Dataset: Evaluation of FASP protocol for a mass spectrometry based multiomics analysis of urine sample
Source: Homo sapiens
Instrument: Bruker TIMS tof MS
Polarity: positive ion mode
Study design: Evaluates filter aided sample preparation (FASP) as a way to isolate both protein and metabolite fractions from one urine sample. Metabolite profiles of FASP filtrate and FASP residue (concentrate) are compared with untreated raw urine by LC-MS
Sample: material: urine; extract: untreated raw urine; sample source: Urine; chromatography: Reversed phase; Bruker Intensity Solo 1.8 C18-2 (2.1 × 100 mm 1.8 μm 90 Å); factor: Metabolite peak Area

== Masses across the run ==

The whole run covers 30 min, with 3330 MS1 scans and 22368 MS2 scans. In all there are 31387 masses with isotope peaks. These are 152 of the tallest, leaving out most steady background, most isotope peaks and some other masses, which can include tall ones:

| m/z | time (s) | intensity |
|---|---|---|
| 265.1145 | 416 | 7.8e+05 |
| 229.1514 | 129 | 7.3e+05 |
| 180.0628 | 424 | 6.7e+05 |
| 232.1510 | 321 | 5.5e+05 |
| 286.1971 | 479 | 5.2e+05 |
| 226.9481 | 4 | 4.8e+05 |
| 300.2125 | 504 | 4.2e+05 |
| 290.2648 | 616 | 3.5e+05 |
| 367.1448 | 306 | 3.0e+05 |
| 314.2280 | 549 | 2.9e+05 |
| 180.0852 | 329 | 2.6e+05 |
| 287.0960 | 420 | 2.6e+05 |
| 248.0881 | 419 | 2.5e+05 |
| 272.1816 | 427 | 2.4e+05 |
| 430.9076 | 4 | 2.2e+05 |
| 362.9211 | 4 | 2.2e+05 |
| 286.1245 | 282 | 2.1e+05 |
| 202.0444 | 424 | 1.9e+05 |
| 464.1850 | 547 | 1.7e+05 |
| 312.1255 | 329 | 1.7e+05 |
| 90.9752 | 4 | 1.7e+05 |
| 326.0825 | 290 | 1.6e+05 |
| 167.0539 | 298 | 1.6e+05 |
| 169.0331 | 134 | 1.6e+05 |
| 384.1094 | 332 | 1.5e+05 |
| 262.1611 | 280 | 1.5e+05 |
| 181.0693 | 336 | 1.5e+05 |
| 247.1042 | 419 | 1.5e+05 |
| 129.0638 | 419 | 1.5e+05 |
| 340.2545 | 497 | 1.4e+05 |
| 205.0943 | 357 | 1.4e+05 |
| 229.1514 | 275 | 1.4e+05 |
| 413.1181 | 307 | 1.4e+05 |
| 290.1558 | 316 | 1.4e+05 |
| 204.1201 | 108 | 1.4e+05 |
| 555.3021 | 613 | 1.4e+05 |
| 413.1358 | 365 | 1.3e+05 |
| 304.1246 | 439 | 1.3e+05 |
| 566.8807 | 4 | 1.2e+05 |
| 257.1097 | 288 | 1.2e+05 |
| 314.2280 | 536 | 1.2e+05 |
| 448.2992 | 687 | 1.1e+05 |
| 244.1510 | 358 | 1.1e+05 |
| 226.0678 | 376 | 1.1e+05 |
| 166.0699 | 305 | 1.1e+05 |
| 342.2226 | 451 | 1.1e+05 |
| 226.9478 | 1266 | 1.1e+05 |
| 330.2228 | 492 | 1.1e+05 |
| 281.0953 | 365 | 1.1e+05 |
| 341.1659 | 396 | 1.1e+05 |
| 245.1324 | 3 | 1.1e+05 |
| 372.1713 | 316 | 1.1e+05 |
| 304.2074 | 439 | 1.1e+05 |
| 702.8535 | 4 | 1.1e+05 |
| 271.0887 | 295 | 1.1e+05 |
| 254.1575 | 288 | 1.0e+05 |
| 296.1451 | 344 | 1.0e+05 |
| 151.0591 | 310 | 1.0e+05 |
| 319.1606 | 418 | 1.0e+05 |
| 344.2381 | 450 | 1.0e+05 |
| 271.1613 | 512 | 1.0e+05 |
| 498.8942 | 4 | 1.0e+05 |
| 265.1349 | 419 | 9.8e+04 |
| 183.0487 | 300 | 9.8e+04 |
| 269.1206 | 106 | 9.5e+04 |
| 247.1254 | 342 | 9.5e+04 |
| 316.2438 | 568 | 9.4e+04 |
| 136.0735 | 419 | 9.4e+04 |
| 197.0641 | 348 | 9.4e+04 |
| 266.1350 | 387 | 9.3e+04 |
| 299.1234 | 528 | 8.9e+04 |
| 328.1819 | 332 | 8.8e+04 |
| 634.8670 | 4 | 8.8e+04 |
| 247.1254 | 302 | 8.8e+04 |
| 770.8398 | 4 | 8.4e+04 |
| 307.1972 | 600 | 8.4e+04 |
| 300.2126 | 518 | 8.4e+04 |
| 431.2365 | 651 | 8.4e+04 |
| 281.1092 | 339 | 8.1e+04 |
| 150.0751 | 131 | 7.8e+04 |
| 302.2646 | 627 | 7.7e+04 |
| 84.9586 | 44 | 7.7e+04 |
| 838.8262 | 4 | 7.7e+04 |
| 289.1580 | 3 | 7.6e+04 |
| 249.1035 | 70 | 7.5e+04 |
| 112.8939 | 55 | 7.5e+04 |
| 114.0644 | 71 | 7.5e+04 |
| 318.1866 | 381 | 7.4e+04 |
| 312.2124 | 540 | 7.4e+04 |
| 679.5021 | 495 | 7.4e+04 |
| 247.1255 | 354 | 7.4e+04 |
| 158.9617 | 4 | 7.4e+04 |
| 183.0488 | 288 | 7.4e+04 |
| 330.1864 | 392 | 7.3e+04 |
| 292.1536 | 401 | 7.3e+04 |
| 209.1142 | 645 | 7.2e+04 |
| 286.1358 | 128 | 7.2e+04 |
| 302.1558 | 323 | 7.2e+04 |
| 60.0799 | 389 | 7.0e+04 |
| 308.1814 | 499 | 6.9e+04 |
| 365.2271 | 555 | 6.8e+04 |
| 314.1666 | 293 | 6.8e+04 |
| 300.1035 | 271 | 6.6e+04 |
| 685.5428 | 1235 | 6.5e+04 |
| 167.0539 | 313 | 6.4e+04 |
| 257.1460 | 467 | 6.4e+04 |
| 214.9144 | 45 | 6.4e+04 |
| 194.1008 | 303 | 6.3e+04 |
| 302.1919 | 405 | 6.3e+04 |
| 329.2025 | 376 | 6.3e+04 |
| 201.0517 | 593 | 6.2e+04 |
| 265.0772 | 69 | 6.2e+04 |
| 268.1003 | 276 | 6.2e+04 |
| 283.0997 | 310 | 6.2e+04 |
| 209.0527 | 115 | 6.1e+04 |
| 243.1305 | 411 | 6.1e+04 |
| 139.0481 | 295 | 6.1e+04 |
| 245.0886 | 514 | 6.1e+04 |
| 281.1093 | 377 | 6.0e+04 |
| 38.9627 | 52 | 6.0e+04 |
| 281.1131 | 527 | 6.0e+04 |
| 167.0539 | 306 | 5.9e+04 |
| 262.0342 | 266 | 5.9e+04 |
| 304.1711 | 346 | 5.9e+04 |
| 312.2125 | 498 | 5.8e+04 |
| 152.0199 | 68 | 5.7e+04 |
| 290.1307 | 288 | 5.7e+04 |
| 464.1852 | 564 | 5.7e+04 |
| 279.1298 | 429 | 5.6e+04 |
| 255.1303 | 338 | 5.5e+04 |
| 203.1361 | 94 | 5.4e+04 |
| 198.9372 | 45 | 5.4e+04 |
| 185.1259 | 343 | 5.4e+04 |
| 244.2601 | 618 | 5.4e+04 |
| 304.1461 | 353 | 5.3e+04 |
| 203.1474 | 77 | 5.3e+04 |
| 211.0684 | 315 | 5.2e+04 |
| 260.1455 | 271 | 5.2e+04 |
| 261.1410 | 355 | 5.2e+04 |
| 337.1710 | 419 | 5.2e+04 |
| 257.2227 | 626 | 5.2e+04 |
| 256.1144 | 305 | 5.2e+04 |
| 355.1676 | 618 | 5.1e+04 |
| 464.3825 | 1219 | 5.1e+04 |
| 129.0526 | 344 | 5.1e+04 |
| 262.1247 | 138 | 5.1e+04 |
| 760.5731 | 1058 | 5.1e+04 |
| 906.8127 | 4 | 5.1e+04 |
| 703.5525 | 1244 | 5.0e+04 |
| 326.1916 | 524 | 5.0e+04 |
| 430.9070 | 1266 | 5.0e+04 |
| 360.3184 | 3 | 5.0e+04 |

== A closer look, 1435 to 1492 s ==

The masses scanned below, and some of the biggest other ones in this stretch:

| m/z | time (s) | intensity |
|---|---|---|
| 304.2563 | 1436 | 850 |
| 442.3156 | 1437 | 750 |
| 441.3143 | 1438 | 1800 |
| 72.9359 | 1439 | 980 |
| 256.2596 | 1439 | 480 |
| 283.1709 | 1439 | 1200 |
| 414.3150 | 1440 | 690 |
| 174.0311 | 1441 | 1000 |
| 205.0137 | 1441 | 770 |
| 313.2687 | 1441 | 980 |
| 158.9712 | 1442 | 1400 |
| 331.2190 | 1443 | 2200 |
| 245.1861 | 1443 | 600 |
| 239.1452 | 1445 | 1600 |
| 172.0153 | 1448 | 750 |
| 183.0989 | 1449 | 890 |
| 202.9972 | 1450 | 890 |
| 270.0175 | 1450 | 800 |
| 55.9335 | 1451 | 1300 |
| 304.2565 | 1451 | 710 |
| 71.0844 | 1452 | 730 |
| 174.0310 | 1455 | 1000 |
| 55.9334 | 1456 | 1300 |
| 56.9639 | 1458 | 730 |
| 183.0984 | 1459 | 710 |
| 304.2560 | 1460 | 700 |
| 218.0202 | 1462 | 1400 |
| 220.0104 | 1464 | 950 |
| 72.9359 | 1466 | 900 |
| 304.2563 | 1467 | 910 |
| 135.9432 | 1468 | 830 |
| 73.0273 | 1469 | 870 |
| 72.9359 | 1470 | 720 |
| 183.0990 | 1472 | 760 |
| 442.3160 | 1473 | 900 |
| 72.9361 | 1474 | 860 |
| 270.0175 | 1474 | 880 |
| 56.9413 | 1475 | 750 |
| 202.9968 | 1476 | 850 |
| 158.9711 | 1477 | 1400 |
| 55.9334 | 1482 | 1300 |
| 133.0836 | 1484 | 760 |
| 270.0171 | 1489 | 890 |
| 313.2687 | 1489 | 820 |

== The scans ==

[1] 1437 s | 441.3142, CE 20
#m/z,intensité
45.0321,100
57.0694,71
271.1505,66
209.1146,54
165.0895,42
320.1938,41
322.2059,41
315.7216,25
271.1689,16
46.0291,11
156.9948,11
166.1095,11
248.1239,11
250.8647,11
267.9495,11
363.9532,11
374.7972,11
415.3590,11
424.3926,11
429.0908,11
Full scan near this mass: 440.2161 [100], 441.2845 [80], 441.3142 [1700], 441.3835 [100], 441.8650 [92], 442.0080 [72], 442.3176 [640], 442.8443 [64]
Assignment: Small ions: 57.0694 C4H9+, 45.0321 C2H5O+.

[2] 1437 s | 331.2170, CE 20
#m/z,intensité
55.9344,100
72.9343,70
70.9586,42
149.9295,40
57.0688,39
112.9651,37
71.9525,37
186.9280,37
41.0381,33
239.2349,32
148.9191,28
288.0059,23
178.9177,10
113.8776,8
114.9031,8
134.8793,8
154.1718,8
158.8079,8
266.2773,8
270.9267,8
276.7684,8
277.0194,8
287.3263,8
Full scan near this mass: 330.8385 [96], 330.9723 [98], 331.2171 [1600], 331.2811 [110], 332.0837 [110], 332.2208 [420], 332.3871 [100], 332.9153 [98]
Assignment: Small ions: 57.0688 C4H9+, 41.0381 C3H5+.

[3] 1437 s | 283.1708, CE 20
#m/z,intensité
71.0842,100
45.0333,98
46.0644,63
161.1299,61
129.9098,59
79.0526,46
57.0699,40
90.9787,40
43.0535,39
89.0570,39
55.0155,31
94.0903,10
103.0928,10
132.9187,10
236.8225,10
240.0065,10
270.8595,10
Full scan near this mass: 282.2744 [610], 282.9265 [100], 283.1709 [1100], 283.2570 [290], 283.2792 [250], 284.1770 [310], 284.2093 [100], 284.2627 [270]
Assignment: Tentative composition C12H27O7+. The call may need more than this one scan.
Peaks: 43.0535 C3H7+; 45.0333 C2H5O+; 57.0699 C4H9+; 71.0842 C5H11+; 79.0526 C6H7+

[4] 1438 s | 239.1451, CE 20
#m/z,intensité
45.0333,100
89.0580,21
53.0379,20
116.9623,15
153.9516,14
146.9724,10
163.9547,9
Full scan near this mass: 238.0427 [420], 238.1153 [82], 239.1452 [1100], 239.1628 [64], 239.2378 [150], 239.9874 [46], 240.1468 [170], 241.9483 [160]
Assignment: Likely formula C10H22O6 ([M+H]+, ion C10H23O6+). A better scan would help confirm this.
Chance of each structure for C10H22O6 [M+H]+: pentaethylene glycol, OCCOCCOCCOCCOCCO, p=0.27; not listed, p=0.73
Peaks: 45.0333 C2H5O+; 53.0379 C4H5+; 89.0580 C4H9O2+

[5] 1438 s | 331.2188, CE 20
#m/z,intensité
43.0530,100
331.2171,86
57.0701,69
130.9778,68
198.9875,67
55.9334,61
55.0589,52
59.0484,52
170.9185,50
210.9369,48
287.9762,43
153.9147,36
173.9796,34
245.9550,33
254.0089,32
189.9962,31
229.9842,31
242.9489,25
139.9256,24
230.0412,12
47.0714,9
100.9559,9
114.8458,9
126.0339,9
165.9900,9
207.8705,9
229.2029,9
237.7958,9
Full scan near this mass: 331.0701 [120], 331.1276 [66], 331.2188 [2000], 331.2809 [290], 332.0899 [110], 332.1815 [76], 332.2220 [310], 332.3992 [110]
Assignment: Small ions: 59.0484 C3H7O+, 57.0701 C4H9+, 43.0530 C3H7+.

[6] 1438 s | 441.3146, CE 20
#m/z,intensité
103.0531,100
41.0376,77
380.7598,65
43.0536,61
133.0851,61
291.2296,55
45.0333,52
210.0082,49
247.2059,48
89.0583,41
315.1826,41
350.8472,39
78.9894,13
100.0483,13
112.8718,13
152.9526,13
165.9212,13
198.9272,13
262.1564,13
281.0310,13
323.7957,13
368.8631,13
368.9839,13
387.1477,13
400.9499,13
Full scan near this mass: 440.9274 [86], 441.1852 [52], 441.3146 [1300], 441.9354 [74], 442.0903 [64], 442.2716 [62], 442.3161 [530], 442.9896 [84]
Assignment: Small ions: 100.0483 C3H6N3O+, 89.0583 C4H9O2+, 45.0333 C2H5O+, 43.0536 C3H7+, 41.0376 C3H5+. Possible markers: 89.0583 (polyethylene glycol unit).

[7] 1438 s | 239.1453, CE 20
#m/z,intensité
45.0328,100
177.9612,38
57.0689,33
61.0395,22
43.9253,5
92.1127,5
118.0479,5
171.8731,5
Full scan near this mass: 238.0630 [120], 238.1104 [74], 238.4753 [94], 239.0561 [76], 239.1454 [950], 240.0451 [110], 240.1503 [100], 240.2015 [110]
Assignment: Likely formula C10H22O6 ([M+H]+, ion C10H23O6+). A better scan would help confirm this.
Chance of each structure for C10H22O6 [M+H]+: pentaethylene glycol, OCCOCCOCCOCCOCCO, p=0.27; not listed, p=0.73
Peaks: 45.0328 C2H5O+; 57.0689 C4H9+

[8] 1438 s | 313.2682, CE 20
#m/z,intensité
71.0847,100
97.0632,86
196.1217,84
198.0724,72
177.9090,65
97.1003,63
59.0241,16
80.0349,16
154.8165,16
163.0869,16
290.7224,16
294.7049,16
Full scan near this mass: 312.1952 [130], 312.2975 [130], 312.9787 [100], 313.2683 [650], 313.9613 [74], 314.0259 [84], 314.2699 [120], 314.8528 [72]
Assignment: Small ions: 97.1003 C7H13+, 71.0847 C5H11+.

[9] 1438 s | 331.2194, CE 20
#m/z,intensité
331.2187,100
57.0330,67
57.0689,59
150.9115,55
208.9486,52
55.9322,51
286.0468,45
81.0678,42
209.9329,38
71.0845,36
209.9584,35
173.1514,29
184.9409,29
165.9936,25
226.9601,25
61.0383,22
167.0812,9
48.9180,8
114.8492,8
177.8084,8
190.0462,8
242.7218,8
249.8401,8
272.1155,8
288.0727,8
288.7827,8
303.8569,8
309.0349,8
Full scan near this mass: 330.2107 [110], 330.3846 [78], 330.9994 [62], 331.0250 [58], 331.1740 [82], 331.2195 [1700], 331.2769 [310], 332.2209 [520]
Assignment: Small ions: 71.0845 C5H11+, 57.0689 C4H9+, 57.0330 C3H5O+.

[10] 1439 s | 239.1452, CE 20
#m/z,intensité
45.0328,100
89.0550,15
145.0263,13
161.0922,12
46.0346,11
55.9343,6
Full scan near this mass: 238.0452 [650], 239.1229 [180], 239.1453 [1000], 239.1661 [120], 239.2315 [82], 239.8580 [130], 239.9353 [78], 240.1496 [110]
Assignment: Likely formula C10H22O6 ([M+H]+, ion C10H23O6+). A better scan would help confirm this.
Chance of each structure for C10H22O6 [M+H]+: pentaethylene glycol, OCCOCCOCCOCCOCCO, p=0.27; not listed, p=0.73
Peaks: 45.0328 C2H5O+

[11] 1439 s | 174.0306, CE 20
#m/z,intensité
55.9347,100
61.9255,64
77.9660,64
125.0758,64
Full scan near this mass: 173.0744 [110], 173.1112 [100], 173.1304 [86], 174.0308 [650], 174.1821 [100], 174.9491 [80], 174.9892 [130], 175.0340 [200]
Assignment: Likely inorganic or metal-containing ion.

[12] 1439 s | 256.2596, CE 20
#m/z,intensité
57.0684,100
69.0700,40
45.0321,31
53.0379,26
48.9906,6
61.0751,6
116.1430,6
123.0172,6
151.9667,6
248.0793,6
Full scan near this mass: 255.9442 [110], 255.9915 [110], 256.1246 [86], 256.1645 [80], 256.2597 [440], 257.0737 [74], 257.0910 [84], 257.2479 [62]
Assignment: Tentative composition C16H34NO+.
Peaks: 45.0321 C2H5O+; 53.0379 C4H5+; 57.0684 C4H9+; 69.0700 C5H9+; 116.1430 C7H18N+

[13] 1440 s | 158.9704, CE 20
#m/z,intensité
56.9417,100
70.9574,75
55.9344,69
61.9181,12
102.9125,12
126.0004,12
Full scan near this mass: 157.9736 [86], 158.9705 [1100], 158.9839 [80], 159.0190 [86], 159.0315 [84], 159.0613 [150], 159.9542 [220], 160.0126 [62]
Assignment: Likely iron adduct ion: FeC4H7O3+.

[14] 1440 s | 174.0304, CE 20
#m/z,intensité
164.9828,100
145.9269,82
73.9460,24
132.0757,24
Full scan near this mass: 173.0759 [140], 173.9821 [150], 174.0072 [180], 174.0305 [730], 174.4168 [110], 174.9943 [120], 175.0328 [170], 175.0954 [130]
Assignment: Likely inorganic or metal-containing ion.

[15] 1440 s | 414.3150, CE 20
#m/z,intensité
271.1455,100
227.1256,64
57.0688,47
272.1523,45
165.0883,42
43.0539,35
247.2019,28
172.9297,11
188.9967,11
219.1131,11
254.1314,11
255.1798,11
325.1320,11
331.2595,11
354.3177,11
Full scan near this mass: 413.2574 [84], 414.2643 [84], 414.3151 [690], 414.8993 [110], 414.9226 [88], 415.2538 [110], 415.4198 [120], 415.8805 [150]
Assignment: Small ions: 57.0688 C4H9+, 43.0539 C3H7+.

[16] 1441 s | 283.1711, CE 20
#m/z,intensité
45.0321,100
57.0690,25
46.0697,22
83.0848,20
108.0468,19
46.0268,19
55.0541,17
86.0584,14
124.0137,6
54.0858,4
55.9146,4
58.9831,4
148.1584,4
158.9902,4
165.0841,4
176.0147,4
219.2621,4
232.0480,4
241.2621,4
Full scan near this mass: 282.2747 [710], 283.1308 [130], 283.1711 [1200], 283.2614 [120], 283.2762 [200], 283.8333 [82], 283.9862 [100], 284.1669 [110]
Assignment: Small ions: 86.0584 C4H8NO+, 83.0848 C6H11+, 57.0690 C4H9+, 55.0541 C4H7+, 45.0321 C2H5O+.

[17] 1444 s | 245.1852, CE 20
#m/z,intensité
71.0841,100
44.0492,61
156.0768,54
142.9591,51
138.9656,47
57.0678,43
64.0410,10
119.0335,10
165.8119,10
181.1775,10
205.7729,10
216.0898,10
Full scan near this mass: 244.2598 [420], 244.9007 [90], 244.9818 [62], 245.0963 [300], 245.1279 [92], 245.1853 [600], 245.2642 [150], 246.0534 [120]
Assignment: Small ions: 71.0841 C5H11+, 57.0678 C4H9+, 44.0492 C2H6N+. Formula candidates: C12H25N2O3+, score 0.28. The spectrum may be mixed.

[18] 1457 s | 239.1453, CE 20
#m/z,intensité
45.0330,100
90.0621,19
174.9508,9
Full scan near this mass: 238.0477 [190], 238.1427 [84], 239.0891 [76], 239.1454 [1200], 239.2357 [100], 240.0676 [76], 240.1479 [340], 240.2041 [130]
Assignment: Likely formula C10H22O6 ([M+H]+, ion C10H23O6+). A better scan would help confirm this.
Chance of each structure for C10H22O6 [M+H]+: pentaethylene glycol, OCCOCCOCCOCCOCCO, p=0.27; not listed, p=0.73
Peaks: 45.0330 C2H5O+

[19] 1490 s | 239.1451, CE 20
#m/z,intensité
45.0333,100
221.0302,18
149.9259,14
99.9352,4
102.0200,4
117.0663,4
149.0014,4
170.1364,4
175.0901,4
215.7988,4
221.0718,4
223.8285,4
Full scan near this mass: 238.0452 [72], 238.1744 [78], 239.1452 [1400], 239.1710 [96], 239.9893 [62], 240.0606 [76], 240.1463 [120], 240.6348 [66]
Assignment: Likely formula C10H22O6 ([M+H]+, ion C10H23O6+). A better scan would help confirm this.
Chance of each structure for C10H22O6 [M+H]+: pentaethylene glycol, OCCOCCOCCOCCOCCO, p=0.11; not listed, p=0.89
Peaks: 45.0333 C2H5O+

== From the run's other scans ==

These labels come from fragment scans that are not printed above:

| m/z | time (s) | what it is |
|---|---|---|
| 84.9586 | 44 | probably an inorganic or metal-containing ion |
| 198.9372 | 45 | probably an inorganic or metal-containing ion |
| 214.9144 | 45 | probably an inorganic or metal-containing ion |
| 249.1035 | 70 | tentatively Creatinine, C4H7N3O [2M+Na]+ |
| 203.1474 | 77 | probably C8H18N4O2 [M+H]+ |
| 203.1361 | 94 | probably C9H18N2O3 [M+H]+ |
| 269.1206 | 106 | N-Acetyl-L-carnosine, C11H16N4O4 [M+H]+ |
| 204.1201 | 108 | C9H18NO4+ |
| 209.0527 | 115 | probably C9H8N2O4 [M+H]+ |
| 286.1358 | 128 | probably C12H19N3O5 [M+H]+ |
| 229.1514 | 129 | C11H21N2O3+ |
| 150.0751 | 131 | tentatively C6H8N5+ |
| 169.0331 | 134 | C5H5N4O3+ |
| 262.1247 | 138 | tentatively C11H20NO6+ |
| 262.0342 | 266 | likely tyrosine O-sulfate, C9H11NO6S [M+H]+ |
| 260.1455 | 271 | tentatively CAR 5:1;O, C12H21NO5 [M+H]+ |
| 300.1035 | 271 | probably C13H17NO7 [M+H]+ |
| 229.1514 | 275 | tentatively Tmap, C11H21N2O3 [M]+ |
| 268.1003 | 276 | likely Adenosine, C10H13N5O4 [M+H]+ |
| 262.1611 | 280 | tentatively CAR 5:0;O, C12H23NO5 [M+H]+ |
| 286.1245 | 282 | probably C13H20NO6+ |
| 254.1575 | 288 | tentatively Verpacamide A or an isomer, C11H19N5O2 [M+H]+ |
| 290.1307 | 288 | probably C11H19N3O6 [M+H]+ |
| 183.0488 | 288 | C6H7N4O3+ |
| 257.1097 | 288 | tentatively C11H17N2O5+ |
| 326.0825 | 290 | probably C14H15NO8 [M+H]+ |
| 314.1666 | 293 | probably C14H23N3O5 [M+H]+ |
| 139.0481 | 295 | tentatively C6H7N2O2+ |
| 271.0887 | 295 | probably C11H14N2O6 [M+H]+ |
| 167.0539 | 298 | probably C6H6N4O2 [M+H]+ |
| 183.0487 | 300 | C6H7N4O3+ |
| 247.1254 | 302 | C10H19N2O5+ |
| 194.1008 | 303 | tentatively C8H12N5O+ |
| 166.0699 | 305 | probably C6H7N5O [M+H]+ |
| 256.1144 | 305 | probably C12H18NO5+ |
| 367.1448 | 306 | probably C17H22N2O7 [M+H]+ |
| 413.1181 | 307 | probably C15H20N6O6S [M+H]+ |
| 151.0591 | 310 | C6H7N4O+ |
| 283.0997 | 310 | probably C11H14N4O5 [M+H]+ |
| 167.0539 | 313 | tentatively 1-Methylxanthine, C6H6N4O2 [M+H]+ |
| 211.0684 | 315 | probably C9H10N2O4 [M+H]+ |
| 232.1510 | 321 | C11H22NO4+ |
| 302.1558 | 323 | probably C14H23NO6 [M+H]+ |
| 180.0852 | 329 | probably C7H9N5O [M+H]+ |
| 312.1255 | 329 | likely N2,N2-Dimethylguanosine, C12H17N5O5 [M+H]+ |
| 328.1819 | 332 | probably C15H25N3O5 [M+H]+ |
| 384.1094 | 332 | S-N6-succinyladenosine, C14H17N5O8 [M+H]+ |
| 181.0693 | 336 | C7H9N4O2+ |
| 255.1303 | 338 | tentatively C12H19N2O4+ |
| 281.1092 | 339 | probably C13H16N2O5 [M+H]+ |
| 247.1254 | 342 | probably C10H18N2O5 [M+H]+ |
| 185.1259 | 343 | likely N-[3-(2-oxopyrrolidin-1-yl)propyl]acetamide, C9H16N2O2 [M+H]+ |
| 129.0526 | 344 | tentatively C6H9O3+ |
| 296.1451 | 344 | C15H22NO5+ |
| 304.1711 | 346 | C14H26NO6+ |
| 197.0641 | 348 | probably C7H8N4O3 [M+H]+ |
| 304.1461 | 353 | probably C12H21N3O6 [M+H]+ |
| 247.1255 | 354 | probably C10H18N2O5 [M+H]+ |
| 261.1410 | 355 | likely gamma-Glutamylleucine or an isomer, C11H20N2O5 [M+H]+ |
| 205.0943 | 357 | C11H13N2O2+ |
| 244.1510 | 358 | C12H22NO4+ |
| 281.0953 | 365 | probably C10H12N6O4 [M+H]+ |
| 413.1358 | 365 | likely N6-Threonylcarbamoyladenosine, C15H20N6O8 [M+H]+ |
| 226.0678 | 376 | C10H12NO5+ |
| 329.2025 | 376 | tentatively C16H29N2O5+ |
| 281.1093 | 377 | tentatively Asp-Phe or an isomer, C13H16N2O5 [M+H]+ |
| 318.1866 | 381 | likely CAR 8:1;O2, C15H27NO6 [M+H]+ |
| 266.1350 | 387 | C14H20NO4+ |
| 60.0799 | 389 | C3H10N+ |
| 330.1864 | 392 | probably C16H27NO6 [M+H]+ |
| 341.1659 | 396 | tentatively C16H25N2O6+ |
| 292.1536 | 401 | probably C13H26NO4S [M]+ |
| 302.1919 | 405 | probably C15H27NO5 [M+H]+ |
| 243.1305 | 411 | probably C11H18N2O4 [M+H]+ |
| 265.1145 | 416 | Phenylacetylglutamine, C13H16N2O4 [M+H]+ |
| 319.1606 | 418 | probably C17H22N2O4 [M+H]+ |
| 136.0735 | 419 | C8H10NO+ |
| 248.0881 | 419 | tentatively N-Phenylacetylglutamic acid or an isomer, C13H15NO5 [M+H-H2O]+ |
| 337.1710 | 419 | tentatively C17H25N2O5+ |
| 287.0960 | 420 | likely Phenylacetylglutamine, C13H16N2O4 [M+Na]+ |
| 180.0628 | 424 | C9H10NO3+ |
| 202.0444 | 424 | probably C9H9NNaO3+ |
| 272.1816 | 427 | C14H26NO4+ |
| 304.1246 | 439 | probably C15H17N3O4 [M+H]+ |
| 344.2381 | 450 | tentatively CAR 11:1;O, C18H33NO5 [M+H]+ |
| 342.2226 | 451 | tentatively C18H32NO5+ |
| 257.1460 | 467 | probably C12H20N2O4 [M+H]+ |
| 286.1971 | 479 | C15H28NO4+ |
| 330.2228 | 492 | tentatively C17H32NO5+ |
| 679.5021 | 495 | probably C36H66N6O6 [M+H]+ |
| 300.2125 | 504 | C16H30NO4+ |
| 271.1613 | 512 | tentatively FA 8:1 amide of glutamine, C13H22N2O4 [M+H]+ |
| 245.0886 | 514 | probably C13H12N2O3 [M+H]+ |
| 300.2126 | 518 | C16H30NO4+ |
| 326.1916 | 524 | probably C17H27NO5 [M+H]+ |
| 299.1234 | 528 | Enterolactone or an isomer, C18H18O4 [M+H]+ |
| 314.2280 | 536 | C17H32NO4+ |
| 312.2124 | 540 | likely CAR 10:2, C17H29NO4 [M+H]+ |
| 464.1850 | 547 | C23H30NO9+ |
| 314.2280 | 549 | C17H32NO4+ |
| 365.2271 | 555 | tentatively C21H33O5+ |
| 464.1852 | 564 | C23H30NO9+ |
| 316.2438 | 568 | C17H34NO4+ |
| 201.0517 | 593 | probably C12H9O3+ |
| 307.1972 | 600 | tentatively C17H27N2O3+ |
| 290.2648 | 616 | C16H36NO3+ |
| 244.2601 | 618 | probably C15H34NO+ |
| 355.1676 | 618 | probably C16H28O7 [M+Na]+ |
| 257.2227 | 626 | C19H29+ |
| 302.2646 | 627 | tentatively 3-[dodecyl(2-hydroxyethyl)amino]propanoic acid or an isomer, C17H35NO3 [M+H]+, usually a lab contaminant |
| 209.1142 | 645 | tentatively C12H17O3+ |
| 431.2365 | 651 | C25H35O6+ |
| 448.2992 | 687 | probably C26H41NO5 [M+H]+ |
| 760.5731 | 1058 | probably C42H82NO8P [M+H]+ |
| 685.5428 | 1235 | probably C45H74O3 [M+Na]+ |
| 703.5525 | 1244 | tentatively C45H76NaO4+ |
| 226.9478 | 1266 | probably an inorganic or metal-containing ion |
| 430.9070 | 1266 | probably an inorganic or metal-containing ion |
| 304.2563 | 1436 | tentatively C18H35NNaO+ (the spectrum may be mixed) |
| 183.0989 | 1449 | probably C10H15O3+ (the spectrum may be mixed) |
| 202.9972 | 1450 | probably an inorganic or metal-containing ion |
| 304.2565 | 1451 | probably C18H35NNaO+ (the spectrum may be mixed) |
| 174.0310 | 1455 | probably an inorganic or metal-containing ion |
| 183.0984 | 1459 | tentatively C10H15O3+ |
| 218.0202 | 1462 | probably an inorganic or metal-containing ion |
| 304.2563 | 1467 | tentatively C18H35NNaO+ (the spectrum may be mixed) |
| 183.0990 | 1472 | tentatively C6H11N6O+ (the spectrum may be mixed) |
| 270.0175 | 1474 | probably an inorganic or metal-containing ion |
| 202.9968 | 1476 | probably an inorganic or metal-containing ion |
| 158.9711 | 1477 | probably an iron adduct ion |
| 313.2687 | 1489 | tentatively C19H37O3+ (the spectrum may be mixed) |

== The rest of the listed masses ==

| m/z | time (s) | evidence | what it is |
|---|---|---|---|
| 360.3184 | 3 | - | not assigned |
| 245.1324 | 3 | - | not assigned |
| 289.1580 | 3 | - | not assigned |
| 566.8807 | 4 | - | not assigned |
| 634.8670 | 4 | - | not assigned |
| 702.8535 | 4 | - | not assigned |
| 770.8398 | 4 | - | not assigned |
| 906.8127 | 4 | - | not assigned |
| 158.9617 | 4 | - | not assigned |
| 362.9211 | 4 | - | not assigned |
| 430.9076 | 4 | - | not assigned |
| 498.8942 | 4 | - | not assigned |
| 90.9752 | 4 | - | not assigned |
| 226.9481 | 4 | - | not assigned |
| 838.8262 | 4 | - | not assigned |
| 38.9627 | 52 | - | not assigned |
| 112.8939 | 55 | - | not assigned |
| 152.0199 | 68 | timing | probably [M+K]+ of the molecule that gives 249.1035 (tentatively Creatinine) |
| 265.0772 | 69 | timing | probably [2M+K]+ of the molecule that gives 249.1035 (tentatively Creatinine) |
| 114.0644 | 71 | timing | probably [M+H]+ of the molecule that gives 249.1035 (tentatively Creatinine) |
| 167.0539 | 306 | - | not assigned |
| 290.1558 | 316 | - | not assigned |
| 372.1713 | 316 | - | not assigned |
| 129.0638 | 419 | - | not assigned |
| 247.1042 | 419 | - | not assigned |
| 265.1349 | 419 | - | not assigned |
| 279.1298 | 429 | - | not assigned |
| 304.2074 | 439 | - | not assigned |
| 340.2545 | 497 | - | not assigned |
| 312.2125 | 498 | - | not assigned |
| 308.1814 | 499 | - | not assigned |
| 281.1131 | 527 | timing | probably [M+H-H2O]+ of the molecule that gives 299.1234 (Enterolactone or an isomer) |
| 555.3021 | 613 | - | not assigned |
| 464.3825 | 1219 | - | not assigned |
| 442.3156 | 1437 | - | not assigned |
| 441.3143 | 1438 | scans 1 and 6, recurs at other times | not assigned (perhaps background, or a peak's tail) |
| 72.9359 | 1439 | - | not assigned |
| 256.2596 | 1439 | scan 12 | tentatively C16H34NO+ |
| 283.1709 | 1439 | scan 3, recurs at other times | tentatively C12H27O7+ (perhaps background, or a peak's tail) |
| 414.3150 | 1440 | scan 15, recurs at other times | not assigned (perhaps background, or a peak's tail) |
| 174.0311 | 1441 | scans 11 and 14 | probably an inorganic or metal-containing ion |
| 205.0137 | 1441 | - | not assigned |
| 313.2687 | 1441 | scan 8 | not assigned |
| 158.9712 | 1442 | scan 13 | probably an iron adduct ion |
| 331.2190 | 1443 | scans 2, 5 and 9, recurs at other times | not assigned (perhaps background, or a peak's tail) |
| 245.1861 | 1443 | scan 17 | not assigned |
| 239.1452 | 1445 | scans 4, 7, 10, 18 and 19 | probably C10H22O6 [M+H]+ |
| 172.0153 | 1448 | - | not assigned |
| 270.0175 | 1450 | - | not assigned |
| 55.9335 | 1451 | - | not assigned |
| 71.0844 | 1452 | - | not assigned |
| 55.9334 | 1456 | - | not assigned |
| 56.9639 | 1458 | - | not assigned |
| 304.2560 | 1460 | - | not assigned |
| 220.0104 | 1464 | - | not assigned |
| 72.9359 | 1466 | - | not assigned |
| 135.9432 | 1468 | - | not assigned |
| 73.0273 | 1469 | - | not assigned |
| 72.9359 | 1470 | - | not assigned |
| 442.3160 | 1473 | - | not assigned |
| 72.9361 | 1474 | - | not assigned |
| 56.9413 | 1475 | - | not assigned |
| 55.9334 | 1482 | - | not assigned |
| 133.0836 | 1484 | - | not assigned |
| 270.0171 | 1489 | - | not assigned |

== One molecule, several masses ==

- At 70 s, 4 masses probably come from one molecule, tentatively Creatinine (C4H7N3O): 249.1035 [2M+Na]+, 114.0644 [M+H]+, 152.0199 [M+K]+ and 265.0772 [2M+K]+.
- At 528 s, 2 masses probably come from one molecule, Enterolactone or an isomer (C18H18O4): 299.1234 [M+H]+ and 281.1131 [M+H-H2O]+.